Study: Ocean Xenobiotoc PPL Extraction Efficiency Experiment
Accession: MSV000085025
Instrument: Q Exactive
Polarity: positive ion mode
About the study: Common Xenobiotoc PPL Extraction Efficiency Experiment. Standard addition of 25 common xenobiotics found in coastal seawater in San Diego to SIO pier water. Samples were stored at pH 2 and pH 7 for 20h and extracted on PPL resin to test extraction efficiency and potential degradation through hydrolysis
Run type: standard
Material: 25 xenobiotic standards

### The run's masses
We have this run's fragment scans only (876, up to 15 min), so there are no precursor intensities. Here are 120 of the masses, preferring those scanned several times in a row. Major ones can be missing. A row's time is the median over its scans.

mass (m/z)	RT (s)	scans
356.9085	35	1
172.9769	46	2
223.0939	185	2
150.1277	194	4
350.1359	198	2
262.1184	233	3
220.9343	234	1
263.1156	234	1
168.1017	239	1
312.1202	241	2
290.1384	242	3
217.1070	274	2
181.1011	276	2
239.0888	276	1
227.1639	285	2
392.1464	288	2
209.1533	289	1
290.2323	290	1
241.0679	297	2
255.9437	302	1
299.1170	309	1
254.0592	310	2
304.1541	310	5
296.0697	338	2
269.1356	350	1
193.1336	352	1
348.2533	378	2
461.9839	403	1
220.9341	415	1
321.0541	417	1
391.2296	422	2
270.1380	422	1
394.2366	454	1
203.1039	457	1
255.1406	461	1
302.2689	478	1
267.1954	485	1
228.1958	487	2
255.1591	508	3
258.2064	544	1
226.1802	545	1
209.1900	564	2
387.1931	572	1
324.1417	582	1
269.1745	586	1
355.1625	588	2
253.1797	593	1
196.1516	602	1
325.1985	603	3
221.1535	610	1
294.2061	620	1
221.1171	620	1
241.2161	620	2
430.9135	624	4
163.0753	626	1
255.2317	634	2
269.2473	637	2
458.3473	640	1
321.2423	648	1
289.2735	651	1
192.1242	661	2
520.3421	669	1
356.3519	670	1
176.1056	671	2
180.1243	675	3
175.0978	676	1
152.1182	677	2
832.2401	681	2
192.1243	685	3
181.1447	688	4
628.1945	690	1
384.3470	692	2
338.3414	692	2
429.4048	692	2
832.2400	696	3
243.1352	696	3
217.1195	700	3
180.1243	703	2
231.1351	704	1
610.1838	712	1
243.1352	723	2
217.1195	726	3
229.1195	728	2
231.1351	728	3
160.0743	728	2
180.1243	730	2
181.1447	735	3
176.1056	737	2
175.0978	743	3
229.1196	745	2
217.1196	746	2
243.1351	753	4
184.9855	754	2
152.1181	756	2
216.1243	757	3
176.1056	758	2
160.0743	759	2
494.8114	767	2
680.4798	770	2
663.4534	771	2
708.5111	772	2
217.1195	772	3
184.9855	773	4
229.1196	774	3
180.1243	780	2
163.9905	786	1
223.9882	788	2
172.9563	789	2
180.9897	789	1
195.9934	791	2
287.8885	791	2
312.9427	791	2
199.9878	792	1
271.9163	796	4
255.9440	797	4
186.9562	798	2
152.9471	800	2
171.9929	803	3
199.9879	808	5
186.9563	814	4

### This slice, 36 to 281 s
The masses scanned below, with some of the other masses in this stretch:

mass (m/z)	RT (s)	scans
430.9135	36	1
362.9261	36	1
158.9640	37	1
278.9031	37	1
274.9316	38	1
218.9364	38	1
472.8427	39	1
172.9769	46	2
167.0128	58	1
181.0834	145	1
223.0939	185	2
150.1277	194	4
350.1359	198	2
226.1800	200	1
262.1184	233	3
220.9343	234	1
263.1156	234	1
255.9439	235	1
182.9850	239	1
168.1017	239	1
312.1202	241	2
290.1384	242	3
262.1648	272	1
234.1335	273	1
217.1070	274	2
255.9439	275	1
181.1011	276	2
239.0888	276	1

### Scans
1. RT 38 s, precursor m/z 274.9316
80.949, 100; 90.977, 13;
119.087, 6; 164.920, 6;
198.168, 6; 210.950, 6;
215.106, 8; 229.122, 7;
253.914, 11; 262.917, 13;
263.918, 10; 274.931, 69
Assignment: Likely inorganic or metal-containing ion.

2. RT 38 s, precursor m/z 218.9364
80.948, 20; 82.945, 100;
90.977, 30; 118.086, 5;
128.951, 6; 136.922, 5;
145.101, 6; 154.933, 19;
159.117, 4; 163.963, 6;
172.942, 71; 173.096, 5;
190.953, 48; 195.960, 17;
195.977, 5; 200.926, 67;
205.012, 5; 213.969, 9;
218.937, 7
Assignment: Likely inorganic or metal-containing ion.

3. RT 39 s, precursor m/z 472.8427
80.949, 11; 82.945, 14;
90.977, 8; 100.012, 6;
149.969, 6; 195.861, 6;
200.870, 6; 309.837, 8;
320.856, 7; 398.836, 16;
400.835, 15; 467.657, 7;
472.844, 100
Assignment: Likely inorganic or metal-containing ion.

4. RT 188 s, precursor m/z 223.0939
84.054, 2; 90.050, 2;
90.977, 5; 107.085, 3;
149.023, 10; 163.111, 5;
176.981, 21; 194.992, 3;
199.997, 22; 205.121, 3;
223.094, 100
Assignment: Best ion formula, uncertain: C10H16NaO4+.

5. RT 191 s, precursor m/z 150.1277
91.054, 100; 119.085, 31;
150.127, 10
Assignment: Ion formula C10H16N+; adduct and structure open. Likely class: Benzene and substituted derivatives.
Fragment ions: 150.127 C10H16N+ precursor | 119.085 C9H11+ (loss of CH5N) | 91.054 C7H7+ (loss of C3H9N)

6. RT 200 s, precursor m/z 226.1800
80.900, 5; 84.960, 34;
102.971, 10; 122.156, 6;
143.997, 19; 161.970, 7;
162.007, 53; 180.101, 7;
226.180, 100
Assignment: Best ion formula, uncertain: C13H24NO2+. This scan alone may not settle the call. Some main peaks are unassigned, so the spectrum may be mixed.

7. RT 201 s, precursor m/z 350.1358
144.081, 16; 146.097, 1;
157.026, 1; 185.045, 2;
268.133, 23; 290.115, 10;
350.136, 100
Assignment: Likely 6-Monoacetylmorphine, CC(=O)OC1C=CC2C3Cc4ccc(O)c5c4C2(CCN3C)C1O5 (C19H21NO4, [M+Na]+).
Fragment ions: 350.136 C19H21NNaO4+ precursor | 268.133 C17H18NO2+ (piece *C1C=CC2C3Cc4ccc(O)c5c4C2(CCN3C)C1O5) | 157.026 C8H6NaO2+ | 146.097 C10H12N+ | 144.081 C10H10N+
Structure candidates for C19H21NO4 [M+Na]+, most likely first: 6-Monoacetylmorphine, CC(=O)OC1C=CC2C3Cc4ccc(O)c5c4C2(CCN3C)C1O5 (78%) | something else (22%)

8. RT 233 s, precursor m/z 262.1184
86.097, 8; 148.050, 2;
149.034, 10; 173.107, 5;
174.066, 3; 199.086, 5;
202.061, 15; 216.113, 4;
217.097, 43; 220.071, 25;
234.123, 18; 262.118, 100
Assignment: Likely Imazapyr, CC(C)C1(C)NC(c2ncccc2C(=O)O)=NC1=O (C13H15N3O3, [M+H]+).
Fragment ions: 262.118 C13H16N3O3+ precursor | 220.071 C10H10N3O3+ (loss of C3H6) | 217.097 C12H13N2O2+ (loss of CH3NO) | 216.113 C12H14N3O+ (loss of CH2O2) | 202.061 C10H8N3O2+ (loss of C3H8O) | 199.086 C12H11N2O+ (loss of CH5NO2) | 174.066 C9H8N3O+ (loss of C4H8O2) | 173.107 C11H13N2+ (loss of C2H3NO3) | 149.034 C7H5N2O2+ | 148.050 C7H6N3O+ | 86.097 C5H12N+
Structure candidates for C13H15N3O3 [M+H]+, most likely first: Imazapyr, CC(C)C1(C)NC(c2ncccc2C(=O)O)=NC1=O (86%) | something else (14%)

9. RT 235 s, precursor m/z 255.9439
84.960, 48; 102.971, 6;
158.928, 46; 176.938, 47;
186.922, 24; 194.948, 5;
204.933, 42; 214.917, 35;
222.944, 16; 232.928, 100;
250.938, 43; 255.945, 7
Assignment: Likely inorganic or metal-containing ion.

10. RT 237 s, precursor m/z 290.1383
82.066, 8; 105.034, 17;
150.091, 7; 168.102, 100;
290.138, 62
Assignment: [M+H]+ of Benzoylecgonine (C16H19NO4); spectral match. CN1C2CCC1C(C(=O)O)C(OC(=O)c1ccccc1)C2. (Benzene and substituted derivatives).
Fragment ions: 290.138 C16H20NO4+ precursor | 168.102 C9H14NO2+ (piece *C1CC2CCC(C1C(=O)O)N2C) | 150.091 C9H12NO+ | 105.034 C7H5O+ benzoyl | 82.066 C5H8N+

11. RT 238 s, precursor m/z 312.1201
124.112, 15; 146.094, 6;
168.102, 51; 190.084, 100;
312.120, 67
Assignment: Appears at about the same time as scan 10, and the two masses fit one molecule, C16H19NO4, as [M+H]+ there and [M+Na]+ here. C16H19NO4, seen as [M+Na]+; assigned to Benzoylecgonine, CN1C2CCC1C(C(=O)O)C(OC(=O)c1ccccc1)C2. Likely class: Benzene and substituted derivatives.
Fragment ions: 312.120 C16H19NNaO4+ precursor | 190.084 C9H13NNaO2+ | 168.102 C9H14NO2+ (piece *C1CC2CCC(C1C(=O)O)N2C) | 146.094 C8H13NNa+ | 124.112 C8H14N+
Structure candidates for C16H19NO4 [M+Na]+, most likely first: Benzoylecgonine, CN1C2CCC1C(C(=O)O)C(OC(=O)c1ccccc1)C2 (93%) | something else (7%)

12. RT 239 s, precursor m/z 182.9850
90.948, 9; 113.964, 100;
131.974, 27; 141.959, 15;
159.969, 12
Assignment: Likely inorganic or metal-containing ion.

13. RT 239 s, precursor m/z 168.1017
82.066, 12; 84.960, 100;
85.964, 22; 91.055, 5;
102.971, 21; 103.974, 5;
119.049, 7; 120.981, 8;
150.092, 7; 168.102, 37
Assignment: Ion formula C9H14NO2+; adduct and structure open. Some main peaks are unassigned, so the spectrum may be mixed.

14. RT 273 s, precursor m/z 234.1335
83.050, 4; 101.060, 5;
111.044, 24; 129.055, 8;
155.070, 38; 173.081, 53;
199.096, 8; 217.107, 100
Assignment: Ion formula C10H20NO5+; adduct and structure open.
Fragment ions: 217.107 C10H17O5+ (loss of NH3) | 199.096 C10H15O4+ (loss of H2O + NH3) | 173.081 C8H13O4+ (loss of C2H7NO) | 155.070 C8H11O3+ | 129.055 C6H9O3+ | 111.044 C6H7O2+ | 101.060 C5H9O2+ | 83.050 C5H7O+

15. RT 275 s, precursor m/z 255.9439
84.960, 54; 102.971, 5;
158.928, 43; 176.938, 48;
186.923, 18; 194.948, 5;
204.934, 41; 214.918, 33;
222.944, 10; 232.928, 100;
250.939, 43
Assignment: Likely inorganic or metal-containing ion.

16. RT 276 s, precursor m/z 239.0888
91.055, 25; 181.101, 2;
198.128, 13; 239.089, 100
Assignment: Best ion formula, uncertain: C10H16NaO5+. Another ion of the same compound would help confirm this.
Fragment ions: 239.089 C10H16NaO5+ precursor | 91.055 C7H7+

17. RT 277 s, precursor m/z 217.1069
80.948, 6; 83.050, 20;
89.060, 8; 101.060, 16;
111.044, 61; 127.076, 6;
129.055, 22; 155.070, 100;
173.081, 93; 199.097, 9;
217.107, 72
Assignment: Tentatively Lactone G (AA-DEG), O=C1CCCCC(=O)OCCOCCO1 (C10H16O5, [M+H]+).
Fragment ions: 217.107 C10H17O5+ precursor | 199.097 C10H15O4+ (loss of H2O) | 173.081 C8H13O4+ (loss of C2H4O) | 155.070 C8H11O3+ (loss of C2H6O2) | 129.055 C6H9O3+ (loss of C4H8O2) | 127.076 C7H11O2+ (loss of C3H6O3) | 111.044 C6H7O2+ | 101.060 C5H9O2+ | 89.060 C4H9O2+ | 83.050 C5H7O+
Structure candidates for C10H16O5 [M+H]+, most likely first: Lactone G (AA-DEG), O=C1CCCCC(=O)OCCOCCO1 (62%) | something else (38%)

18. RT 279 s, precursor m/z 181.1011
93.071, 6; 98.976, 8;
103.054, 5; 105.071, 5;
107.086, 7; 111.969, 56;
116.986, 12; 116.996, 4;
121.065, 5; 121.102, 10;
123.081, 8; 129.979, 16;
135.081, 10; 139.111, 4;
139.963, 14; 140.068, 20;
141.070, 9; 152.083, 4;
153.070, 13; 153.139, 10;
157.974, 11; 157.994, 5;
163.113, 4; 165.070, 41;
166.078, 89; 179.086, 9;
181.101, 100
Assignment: Best ion formula, uncertain: C14H13+.

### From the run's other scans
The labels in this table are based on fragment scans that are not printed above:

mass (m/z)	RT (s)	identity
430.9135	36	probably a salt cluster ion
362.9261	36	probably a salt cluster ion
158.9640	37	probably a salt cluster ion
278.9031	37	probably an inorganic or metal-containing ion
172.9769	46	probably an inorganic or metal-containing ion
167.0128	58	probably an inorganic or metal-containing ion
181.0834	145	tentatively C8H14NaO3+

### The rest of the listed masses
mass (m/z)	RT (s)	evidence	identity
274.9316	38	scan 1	probably an inorganic or metal-containing ion
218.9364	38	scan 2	probably an inorganic or metal-containing ion
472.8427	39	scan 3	probably an inorganic or metal-containing ion
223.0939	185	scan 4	tentatively C10H16NaO4+
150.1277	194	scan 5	C10H16N+
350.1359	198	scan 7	likely 6-Monoacetylmorphine, C19H21NO4 [M+Na]+
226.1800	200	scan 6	tentatively C13H24NO2+ (the spectrum may be mixed)
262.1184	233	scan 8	likely Imazapyr, C13H15N3O3 [M+H]+
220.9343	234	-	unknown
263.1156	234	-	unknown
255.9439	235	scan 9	probably an inorganic or metal-containing ion
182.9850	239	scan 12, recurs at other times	probably an inorganic or metal-containing ion (perhaps background, or a peak's tail)
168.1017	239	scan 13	probably C9H14NO2+ (the spectrum may be mixed)
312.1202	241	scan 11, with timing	probably [M+Na]+ of the molecule that gives 290.1384 (putatively Benzoylecgonine)
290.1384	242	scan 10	putatively Benzoylecgonine, C16H19NO4 [M+H]+
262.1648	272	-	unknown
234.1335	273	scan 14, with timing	probably [M+NH4]+ of the molecule that gives 217.1070 (tentatively Lactone G (AA-DEG)), usually a lab contaminant
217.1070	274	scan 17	tentatively Lactone G (AA-DEG), C10H16O5 [M+H]+, usually a lab contaminant
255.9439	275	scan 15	probably an inorganic or metal-containing ion
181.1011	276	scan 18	tentatively C14H13+
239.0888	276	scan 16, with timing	probably [M+Na]+ of the molecule that gives 217.1070 (tentatively Lactone G (AA-DEG)), usually a lab contaminant

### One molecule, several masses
- At 242 s, 2 masses probably come from one molecule, putatively Benzoylecgonine (C16H19NO4): 290.1384 [M+H]+ and 312.1202 [M+Na]+.
- At 274 s, 3 masses probably come from one molecule, tentatively Lactone G (AA-DEG) (C10H16O5), usually a lab contaminant: 217.1070 [M+H]+, 239.0888 [M+Na]+ and 234.1335 [M+NH4]+.